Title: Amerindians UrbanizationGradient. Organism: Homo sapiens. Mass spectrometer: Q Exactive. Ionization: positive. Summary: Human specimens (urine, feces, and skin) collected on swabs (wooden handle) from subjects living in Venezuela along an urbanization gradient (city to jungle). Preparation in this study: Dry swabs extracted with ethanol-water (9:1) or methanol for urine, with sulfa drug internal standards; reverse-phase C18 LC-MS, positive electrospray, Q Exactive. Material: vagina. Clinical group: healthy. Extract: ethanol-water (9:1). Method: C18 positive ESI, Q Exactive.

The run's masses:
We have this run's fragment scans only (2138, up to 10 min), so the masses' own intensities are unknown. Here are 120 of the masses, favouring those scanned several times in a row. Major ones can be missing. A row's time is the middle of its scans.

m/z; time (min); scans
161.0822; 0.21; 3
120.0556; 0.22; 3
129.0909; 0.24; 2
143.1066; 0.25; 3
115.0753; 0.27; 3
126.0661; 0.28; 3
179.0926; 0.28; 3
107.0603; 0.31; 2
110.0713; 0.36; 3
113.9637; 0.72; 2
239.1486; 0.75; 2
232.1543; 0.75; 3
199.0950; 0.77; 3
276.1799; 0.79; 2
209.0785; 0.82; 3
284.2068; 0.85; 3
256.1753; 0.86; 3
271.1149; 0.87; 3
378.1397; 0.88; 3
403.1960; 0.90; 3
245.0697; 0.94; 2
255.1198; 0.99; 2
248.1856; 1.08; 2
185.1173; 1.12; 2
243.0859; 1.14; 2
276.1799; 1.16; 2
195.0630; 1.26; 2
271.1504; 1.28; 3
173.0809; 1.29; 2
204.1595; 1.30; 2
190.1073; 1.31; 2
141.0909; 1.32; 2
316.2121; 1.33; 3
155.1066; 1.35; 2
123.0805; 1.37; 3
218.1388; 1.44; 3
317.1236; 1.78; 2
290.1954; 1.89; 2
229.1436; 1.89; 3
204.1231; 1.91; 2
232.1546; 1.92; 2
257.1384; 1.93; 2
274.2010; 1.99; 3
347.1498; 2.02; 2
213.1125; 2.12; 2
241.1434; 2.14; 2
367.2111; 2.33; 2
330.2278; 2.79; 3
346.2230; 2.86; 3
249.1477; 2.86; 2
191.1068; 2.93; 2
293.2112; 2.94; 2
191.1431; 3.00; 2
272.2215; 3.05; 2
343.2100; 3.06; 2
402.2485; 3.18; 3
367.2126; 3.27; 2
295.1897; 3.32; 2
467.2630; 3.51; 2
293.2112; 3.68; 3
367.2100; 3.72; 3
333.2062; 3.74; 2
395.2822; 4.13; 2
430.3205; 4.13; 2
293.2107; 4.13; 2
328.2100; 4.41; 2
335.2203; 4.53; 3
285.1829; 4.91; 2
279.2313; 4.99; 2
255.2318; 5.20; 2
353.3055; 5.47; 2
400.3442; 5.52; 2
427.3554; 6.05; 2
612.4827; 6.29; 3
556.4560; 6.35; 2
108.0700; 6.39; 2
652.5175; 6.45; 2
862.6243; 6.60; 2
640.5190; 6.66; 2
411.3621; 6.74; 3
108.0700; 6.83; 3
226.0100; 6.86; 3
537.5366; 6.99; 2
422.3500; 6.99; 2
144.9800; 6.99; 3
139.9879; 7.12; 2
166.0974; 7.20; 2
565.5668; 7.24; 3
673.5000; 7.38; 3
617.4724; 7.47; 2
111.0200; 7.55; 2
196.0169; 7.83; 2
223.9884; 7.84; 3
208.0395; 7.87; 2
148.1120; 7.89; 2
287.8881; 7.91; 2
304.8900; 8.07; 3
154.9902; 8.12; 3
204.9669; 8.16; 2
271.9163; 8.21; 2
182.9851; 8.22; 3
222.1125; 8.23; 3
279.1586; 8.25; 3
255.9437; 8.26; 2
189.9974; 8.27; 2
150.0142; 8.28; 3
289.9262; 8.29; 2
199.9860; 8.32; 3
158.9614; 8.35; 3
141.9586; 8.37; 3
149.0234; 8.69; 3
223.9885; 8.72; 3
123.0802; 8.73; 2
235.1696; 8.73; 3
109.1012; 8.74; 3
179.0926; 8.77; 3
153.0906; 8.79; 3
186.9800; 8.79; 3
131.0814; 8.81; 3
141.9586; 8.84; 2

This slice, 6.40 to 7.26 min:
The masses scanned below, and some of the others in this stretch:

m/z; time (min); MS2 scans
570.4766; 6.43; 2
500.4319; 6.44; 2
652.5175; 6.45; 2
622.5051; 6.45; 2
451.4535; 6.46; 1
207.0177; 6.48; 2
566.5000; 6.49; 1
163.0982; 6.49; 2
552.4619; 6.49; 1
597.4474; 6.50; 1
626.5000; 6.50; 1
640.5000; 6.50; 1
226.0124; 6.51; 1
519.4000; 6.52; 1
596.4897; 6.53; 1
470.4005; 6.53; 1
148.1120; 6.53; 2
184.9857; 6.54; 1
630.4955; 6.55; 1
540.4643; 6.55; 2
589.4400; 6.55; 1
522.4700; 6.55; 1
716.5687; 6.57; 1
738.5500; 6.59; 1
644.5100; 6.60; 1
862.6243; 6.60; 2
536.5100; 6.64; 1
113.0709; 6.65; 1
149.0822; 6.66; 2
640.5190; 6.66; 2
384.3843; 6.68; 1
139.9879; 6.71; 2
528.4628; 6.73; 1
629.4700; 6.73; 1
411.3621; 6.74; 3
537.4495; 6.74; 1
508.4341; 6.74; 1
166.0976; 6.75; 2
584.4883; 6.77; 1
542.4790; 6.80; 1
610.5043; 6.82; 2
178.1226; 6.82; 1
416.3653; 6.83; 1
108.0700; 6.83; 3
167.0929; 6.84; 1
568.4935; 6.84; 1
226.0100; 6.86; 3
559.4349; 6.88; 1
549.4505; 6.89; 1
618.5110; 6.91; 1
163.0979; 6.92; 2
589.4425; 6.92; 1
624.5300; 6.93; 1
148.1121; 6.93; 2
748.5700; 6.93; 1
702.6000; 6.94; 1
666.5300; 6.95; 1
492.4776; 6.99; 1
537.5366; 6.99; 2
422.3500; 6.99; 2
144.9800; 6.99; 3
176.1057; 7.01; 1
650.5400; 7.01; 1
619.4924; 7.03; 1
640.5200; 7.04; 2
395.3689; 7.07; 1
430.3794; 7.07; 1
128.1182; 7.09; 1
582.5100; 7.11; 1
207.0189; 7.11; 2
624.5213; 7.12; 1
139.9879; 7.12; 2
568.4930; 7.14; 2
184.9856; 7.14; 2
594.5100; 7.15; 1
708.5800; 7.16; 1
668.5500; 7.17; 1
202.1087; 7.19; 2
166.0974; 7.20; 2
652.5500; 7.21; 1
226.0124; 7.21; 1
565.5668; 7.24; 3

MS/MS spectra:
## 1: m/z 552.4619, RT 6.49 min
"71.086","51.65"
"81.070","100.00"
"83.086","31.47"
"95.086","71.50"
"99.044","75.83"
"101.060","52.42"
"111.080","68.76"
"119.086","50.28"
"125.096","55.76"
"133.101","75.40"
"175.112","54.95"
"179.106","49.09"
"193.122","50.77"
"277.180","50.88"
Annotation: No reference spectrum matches. Ranked ion formulas (unconfirmed): C33H62NO5+, score 0.81. Assuming C33H62NO5+: assigned ions: 277.180 C17H25O3+, 193.122 C12H17O2+, 179.106 C11H15O2+, 175.112 C12H15O+, 119.086 C9H11+, 111.080 C7H11O+, 101.060 C5H9O2+, 99.044 C5H7O2+, 95.086 C7H11+, 83.086 C6H11+, 81.070 C6H9+, 71.086 C5H11+.

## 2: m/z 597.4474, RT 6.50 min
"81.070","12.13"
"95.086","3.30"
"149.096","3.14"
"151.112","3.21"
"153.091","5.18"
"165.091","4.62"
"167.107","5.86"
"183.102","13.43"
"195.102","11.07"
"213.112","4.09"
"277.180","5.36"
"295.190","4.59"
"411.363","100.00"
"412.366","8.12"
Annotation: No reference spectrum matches. Ranked ion formulas (unconfirmed): C38H61O5+, score 0.11. By mass alone: 81.070 C6H9+.

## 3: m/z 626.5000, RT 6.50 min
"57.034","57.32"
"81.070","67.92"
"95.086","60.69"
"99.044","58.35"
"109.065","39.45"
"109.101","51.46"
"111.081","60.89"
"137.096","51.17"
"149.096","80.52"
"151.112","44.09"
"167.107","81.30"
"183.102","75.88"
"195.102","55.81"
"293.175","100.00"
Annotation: Tentative composition C36H68NO7+.
Peaks: 57.034: C3H5O+; 81.070: C6H9+; 95.086: C7H11+; 99.044: C5H7O2+; 109.065: C7H9O+; 109.101: C8H13+; 111.081: C7H11O+; 137.096: C9H13O+; 149.096: C10H13O+; 151.112: C10H15O+; 167.107: C10H15O2+; 183.102: C10H15O3+; 195.102: C11H15O3+; 293.175: C17H25O4+

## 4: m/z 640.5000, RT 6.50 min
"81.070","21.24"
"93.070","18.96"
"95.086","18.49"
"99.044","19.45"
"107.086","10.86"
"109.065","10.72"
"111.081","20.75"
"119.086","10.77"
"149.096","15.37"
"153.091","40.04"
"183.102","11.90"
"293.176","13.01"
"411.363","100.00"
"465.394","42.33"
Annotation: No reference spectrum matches. Formula: undetermined. By mass alone: 119.086 C9H11+, 107.086 C8H11+, 95.086 C7H11+, 93.070 C7H9+, 81.070 C6H9+.

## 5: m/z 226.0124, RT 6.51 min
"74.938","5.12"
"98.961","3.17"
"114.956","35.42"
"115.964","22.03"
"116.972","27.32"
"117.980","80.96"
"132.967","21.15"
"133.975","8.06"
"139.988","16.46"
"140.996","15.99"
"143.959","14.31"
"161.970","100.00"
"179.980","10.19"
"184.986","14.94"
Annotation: Likely inorganic or metal-containing ion.

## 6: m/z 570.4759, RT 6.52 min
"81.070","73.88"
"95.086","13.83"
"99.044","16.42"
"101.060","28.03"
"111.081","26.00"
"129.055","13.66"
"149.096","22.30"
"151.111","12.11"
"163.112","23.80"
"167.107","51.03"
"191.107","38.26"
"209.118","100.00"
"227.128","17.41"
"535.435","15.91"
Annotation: Tentative composition C33H64NO6+. Another ion of the same compound would help confirm this.
Peaks: 81.070: C6H9+; 95.086: C7H11+; 99.044: C5H7O2+; 101.060: C5H9O2+; 111.081: C7H11O+; 129.055: C6H9O3+; 149.096: C10H13O+; 151.111: C10H15O+; 163.112: C11H15O+; 167.107: C10H15O2+; 191.107: C12H15O2+; 209.118: C12H17O3+; 227.128: C12H19O4+; 535.435: C33H59O5+

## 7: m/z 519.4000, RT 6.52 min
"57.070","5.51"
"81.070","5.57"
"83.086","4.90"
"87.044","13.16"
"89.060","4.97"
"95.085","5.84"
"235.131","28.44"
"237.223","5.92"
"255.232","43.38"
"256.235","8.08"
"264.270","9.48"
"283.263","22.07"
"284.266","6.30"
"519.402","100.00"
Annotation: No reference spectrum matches. Formula: undetermined. By mass alone: 95.085 C7H11+, 89.060 C4H9O2+, 87.044 C4H7O2+, 83.086 C6H11+, 81.070 C6H9+, 57.070 C4H9+.

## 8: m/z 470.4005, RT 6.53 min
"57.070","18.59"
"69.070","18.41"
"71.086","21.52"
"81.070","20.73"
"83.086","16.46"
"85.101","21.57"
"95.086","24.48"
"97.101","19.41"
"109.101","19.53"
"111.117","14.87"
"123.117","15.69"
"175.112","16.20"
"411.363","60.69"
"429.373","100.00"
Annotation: Tentative composition C31H52NO2+. Another ion of the same compound would help confirm this.
Peaks: 57.070: C4H9+; 69.070: C5H9+; 71.086: C5H11+; 81.070: C6H9+; 83.086: C6H11+; 85.101: C6H13+; 95.086: C7H11+; 97.101: C7H13+; 109.101: C8H13+; 111.117: C8H15+; 123.117: C9H15+; 175.112: C12H15O+; 411.363: C29H47O+; 429.373: C29H49O2+

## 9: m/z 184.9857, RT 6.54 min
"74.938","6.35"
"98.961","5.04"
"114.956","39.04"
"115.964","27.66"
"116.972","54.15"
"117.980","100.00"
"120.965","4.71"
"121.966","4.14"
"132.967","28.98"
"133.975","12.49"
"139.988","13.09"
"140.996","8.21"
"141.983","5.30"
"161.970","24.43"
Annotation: Likely inorganic or metal-containing ion.

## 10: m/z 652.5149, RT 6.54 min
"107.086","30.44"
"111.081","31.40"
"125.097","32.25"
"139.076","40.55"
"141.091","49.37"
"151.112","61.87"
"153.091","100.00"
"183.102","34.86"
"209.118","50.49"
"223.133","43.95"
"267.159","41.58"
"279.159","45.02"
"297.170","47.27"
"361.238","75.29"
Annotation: Likely formula C38H66O7 ([M+NH4]+, ion C38H70NO7+).
Peaks: 107.086: C8H11+; 111.081: C7H11O+; 139.076: C8H11O2+; 141.091: C8H13O2+; 151.112: C10H15O+; 153.091: C9H13O2+; 183.102: C10H15O3+; 209.118: C12H17O3+; 223.133: C13H19O3+; 267.159: C15H23O4+; 279.159: C16H23O4+; 297.170: C16H25O5+

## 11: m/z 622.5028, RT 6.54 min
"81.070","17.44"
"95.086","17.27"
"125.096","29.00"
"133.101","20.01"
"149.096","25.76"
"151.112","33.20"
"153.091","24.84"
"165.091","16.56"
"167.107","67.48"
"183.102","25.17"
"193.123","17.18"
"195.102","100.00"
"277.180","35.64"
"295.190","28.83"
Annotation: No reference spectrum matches. Ranked ion formulas (unconfirmed): C37H68NO6+, score 0.62. If right, neutral C37H64O6, [M+NH4]+. Assuming C37H68NO6+: assigned product ions: 295.190 C17H27O4+, 277.180 C17H25O3+, 195.102 C11H15O3+, 193.123 C12H17O2+, 183.102 C10H15O3+, 167.107 C10H15O2+, 165.091 C10H13O2+, 153.091 C9H13O2+, 151.112 C10H15O+, 149.096 C10H13O+, 95.086 C7H11+, 81.070 C6H9+.

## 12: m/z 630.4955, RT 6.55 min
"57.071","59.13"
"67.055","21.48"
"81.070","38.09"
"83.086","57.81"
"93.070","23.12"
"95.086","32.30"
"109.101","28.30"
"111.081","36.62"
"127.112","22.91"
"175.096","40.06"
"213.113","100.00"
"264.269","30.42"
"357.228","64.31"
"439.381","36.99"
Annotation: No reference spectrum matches. Ranked ion formulas (unconfirmed): C35H68NO8+, score 0.44. By mass alone: 109.101 C8H13+, 95.086 C7H11+, 93.070 C7H9+, 83.086 C6H11+, 81.070 C6H9+, 67.055 C5H7+, 57.071 C4H9+.

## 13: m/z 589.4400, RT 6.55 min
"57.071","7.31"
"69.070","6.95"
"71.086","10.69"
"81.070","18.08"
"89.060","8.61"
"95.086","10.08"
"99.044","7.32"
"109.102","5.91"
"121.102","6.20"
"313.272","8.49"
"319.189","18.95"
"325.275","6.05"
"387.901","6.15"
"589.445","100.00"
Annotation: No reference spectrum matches. Formula: undetermined. By mass alone: 109.102 C8H13+, 95.086 C7H11+, 89.060 C4H9O2+, 81.070 C6H9+, 71.086 C5H11+, 69.070 C5H9+, 57.071 C4H9+.

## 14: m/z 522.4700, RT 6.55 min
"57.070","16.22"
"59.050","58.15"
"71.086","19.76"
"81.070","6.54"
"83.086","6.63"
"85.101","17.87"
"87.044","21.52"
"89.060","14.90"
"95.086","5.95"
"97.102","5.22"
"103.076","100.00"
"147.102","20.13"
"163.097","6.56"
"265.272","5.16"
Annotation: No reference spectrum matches. Formula: undetermined. By mass alone: 97.102 C7H13+, 95.086 C7H11+, 89.060 C4H9O2+, 87.044 C4H7O2+, 85.101 C6H13+, 83.086 C6H11+, 81.070 C6H9+, 71.086 C5H11+, 59.050 C3H7O+, 57.070 C4H9+.

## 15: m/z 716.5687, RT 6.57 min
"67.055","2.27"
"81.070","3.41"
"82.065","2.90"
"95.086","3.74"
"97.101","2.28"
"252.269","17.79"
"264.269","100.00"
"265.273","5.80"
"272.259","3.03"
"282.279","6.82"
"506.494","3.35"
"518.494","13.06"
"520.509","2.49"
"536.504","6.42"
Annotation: Probably HexCer 34:1;O3, C40H77NO9, as [M+H]+.
Peaks: 252.269: C17H34N+; 264.269: C18H34N+; 282.279: C18H36NO+; 518.494: C34H64NO2+; 536.504: C34H66NO3+

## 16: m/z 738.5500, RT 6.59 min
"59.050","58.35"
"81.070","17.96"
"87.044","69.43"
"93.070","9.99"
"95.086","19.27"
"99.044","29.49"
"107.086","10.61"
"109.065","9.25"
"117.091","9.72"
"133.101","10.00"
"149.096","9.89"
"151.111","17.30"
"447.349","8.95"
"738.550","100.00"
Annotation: Appears at about the same time as scan 15, and the two masses fit one molecule, C40H77NO9, as [M+H]+ there and [M+Na]+ here. Probably HexCer 34:1;O3, C40H77NO9, as [M+Na]+. Another ion of the same compound would help confirm this.
Peaks: 59.050: C3H7O+; 81.070: C6H9+; 87.044: C4H7O2+; 93.070: C7H9+; 95.086: C7H11+; 99.044: C5H7O2+; 107.086: C8H11+; 109.065: C7H9O+; 117.091: C6H13O2+; 149.096: C10H13O+; 151.111: C10H15O+; 738.550: precursor

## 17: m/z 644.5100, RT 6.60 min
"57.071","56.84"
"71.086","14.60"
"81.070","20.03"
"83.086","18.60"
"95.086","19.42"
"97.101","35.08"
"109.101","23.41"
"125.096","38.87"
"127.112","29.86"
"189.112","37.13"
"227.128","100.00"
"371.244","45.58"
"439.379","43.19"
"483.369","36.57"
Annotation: Likely formula C36H66O8 ([M+NH4]+, ion C36H70NO8+). Likely class: Glycerolipids.
Peaks: 57.071: C4H9+; 71.086: C5H11+; 81.070: C6H9+; 83.086: C6H11+; 95.086: C7H11+; 97.101: C7H13+; 109.101: C8H13+; 127.112: C8H15O+; 189.112: C9H17O4+; 227.128: C12H19O4+; 371.244: C20H35O6+; 439.379: C27H51O4+; 483.369: C28H51O6+

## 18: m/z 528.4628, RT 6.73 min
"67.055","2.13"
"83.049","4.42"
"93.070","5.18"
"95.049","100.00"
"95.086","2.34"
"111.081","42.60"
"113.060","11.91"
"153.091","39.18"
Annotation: Formula only (level 4): ion C31H62NO5+; adduct uncertain.
Peaks: 83.049: C5H7O+; 93.070: C7H9+; 95.049: C6H7O+; 111.081: C7H11O+; 113.060: C6H9O2+; 153.091: C9H13O2+

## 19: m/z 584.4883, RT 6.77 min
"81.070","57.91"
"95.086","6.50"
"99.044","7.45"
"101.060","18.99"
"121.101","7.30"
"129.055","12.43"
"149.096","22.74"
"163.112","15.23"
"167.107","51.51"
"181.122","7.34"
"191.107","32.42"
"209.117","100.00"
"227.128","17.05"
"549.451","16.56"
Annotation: C34H66NO6+ fits the precursor's mass; [M+NH4]+ of C34H62O6. Structure not assigned.
Peaks: 81.070: C6H9+; 95.086: C7H11+; 99.044: C5H7O2+; 101.060: C5H9O2+; 129.055: C6H9O3+; 149.096: C10H13O+; 163.112: C11H15O+; 167.107: C10H15O2+; 181.122: C11H17O2+; 191.107: C12H15O2+; 209.117: C12H17O3+; 227.128: C12H19O4+; 549.451: C34H61O5+

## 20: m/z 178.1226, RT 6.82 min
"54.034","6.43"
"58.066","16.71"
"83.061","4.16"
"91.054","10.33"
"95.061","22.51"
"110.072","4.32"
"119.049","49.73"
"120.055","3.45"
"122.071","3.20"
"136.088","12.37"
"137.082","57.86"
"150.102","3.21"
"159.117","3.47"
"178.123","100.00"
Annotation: The ion is C11H16NO+.
Peaks: 54.034: C3H4N+; 58.066: C3H8N+; 91.054: C7H7+; 119.049: C8H7O+; 136.088: C9H12O+•; 178.123: precursor
Possible structures for C11H16NO [M]+ (probability): (2-formylphenyl)methyl-trimethylazanium, C[N+](C)(C)Cc1ccccc1C=O 0.05; (4-formylphenyl)methyl-trimethylazanium, C[N+](C)(C)Cc1ccc(C=O)cc1 0.05; not listed 0.90

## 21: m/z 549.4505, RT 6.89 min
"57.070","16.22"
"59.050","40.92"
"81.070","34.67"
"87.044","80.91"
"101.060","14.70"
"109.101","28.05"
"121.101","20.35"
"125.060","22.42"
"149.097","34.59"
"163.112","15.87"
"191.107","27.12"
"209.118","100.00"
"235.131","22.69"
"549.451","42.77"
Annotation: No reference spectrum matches. Ranked ion formulas (unconfirmed): C34H61O5+, score 0.77. Assuming C34H61O5+: fragment formulas: 209.118 C12H17O3+, 191.107 C12H15O2+, 163.112 C11H15O+, 149.097 C10H13O+, 125.060 C7H9O2+, 109.101 C8H13+, 101.060 C5H9O2+, 87.044 C4H7O2+, 81.070 C6H9+, 59.050 C3H7O+, 57.070 C4H9+.

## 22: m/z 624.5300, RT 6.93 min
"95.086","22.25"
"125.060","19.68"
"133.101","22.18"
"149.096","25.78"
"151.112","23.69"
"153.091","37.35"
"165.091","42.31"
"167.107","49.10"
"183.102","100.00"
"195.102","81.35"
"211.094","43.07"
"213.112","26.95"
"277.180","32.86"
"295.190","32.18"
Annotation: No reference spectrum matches. Formula: undetermined. By mass alone: 95.086 C7H11+.

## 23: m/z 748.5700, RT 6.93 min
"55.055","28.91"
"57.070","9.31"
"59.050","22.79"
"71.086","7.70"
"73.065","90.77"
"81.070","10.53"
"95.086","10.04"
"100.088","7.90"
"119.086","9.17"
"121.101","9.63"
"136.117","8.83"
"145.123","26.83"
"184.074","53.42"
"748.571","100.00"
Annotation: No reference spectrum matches. Ranked ion formulas (unconfirmed): C44H78NO8+, score 0.47. By mass alone: 145.123 C8H17O2+, 119.086 C9H11+, 95.086 C7H11+, 81.070 C6H9+, 73.065 C4H9O+, 71.086 C5H11+, 59.050 C3H7O+, 57.070 C4H9+, 55.055 C4H7+.

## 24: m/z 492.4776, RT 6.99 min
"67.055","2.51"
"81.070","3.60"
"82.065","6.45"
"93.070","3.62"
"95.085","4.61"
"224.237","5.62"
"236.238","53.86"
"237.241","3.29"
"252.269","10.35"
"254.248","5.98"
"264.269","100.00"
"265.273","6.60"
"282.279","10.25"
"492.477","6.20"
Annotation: Fragments are those of a ceramide. Mass fits Cer 32:1;O2, C32H63NO3, as [M+H-H2O]+.
Peaks: 82.065: C5H8N+; 95.085: C7H11+; 224.237: C15H30N+; 236.238: C16H30N+; 252.269: C17H34N+; 254.248: C16H32NO+; 264.269: C18H34N+; 282.279: C18H36NO+; 492.477: precursor

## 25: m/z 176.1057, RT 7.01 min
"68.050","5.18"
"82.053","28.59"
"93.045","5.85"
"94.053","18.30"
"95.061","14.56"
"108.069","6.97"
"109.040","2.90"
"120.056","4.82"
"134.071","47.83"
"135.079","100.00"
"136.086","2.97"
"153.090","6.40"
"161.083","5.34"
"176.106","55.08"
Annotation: Tentative composition C9H15NNaO+. Another ion of the same compound would help confirm this.

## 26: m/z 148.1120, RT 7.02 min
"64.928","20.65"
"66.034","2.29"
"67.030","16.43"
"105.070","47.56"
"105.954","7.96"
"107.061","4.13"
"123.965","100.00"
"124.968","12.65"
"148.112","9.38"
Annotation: The ion is C10H14N+. A better scan would help confirm this. Some main peaks are unassigned, so the spectrum may be mixed.

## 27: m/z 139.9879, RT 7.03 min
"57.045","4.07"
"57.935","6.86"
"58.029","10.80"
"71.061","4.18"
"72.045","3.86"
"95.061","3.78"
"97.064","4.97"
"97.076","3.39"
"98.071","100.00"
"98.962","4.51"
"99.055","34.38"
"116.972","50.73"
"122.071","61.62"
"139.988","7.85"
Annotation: Likely inorganic or metal-containing ion. A better scan would help confirm this.

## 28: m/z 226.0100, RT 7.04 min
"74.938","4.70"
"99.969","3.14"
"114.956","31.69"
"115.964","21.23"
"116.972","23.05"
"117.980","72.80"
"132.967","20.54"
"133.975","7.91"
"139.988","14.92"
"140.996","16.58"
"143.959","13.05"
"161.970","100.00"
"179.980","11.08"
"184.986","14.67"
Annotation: Likely inorganic or metal-containing ion.

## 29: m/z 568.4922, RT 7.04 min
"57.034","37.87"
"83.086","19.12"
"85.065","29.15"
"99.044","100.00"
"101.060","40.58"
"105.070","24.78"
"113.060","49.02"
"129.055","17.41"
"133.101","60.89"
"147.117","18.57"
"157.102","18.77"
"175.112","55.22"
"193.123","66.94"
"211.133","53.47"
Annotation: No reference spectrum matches. Ranked ion formulas (unconfirmed): C34H66NO5+, score 0.77. If right, neutral C34H62O5, [M+NH4]+. Assuming C34H66NO5+: assigned product ions: 211.133 C12H19O3+, 193.123 C12H17O2+, 175.112 C12H15O+, 157.102 C12H13+, 147.117 C11H15+, 129.055 C6H9O3+, 113.060 C6H9O2+, 105.070 C8H9+, 101.060 C5H9O2+, 99.044 C5H7O2+, 85.065 C5H9O+, 83.086 C6H11+, 57.034 C3H5O+.

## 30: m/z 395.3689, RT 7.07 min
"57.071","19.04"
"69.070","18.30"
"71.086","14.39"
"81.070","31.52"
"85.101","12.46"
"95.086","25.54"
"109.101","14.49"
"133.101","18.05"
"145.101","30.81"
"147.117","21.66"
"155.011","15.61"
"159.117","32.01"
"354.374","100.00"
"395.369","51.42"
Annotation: Tentative composition C29H47+.
Peaks: 57.071: C4H9+; 69.070: C5H9+; 71.086: C5H11+; 81.070: C6H9+; 85.101: C6H13+; 95.086: C7H11+; 109.101: C8H13+; 145.101: C11H13+; 147.117: C11H15+; 159.117: C12H15+; 395.369: precursor

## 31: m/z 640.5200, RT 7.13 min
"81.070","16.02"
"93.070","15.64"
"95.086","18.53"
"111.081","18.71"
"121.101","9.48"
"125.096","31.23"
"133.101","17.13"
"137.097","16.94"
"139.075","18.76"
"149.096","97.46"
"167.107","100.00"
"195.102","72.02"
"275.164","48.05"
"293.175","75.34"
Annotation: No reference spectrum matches. Formula: undetermined. By mass alone: 137.097 C9H13O+, 95.086 C7H11+, 93.070 C7H9+, 81.070 C6H9+.

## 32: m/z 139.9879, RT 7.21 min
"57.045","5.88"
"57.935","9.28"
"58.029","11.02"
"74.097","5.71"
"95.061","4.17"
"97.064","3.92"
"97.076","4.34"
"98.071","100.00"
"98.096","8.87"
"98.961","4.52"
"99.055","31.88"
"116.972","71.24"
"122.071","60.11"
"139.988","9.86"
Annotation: Likely inorganic or metal-containing ion. A better scan would help confirm this.

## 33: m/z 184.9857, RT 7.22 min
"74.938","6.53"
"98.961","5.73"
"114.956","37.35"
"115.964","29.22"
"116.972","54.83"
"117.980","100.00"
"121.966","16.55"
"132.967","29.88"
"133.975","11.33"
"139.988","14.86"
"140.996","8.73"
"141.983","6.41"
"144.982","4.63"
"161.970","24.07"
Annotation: Likely inorganic or metal-containing ion.

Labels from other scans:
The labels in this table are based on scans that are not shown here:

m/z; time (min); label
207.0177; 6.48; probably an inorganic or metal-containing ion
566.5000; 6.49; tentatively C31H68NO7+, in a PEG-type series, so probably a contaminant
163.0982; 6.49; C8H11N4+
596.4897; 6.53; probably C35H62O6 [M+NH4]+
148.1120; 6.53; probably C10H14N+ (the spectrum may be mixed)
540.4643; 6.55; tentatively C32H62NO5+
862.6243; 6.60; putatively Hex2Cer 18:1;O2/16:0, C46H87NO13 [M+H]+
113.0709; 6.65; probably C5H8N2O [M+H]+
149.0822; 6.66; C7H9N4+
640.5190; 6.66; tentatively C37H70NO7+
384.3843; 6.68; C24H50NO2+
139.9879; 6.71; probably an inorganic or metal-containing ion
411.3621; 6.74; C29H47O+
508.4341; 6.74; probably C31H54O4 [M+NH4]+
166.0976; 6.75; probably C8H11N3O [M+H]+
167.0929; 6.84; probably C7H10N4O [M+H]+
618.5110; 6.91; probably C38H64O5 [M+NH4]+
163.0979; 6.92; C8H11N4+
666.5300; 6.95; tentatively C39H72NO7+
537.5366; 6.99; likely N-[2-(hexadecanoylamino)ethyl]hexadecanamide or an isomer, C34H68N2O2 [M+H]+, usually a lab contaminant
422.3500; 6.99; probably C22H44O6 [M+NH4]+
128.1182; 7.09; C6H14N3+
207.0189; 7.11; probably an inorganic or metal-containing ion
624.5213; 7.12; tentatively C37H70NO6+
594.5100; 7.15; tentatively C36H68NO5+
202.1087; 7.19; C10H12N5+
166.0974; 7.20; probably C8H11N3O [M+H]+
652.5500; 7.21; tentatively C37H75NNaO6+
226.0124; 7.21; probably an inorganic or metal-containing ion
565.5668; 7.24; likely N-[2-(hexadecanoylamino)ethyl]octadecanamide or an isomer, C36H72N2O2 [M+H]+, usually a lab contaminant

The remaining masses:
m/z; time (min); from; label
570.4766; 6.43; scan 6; tentatively C33H64NO6+
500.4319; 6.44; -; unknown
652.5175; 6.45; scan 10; probably C38H66O7 [M+NH4]+
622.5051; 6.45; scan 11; unknown
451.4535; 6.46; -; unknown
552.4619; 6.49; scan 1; unknown
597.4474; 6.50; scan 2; unknown
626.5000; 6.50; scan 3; tentatively C36H68NO7+
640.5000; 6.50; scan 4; unknown
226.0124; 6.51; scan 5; probably an inorganic or metal-containing ion
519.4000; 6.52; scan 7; unknown
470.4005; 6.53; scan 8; tentatively C31H52NO2+
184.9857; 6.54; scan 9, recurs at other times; probably an inorganic or metal-containing ion (perhaps background, or a peak's tail)
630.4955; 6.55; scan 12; unknown
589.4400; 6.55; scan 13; unknown
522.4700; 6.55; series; probably a PEG-type polymer or detergent, in a series with steps of C2H4O
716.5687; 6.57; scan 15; likely HexCer 34:1;O3, C40H77NO9 [M+H]+
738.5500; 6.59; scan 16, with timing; probably [M+Na]+ of the molecule that gives 716.5687 (likely HexCer 34:1;O3)
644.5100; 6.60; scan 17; probably C36H66O8 [M+NH4]+
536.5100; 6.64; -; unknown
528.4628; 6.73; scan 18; C31H62NO5+
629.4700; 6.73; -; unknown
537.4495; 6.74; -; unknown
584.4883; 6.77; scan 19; probably C34H62O6 [M+NH4]+
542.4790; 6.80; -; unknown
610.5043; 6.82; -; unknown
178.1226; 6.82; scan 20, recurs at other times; C11H16NO+ (perhaps background, or a peak's tail)
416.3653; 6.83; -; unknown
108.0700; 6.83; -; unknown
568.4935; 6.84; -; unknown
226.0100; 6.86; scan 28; probably an inorganic or metal-containing ion
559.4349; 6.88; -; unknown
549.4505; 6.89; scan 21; unknown
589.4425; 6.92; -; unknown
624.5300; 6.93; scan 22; unknown
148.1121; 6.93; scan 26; probably C10H14N+ (the spectrum may be mixed)
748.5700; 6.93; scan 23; unknown
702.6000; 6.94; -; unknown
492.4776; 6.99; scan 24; Cer 32:1;O2, C32H63NO3 [M+H-H2O]+
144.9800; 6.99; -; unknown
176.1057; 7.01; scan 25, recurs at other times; tentatively C9H15NNaO+ (perhaps background, or a peak's tail)
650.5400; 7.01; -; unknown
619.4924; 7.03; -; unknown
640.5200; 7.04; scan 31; unknown
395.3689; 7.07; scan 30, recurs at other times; tentatively C29H47+ (perhaps background, or a peak's tail)
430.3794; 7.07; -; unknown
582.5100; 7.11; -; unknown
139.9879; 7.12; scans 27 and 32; probably an inorganic or metal-containing ion
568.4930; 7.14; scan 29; unknown
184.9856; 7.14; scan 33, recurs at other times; probably an inorganic or metal-containing ion (perhaps background, or a peak's tail)
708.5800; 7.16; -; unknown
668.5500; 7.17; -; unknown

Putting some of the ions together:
- At 6.57 min, 2 masses probably come from one molecule, likely HexCer 34:1;O3 (C40H77NO9): 716.5687 [M+H]+ and 738.5500 [M+Na]+.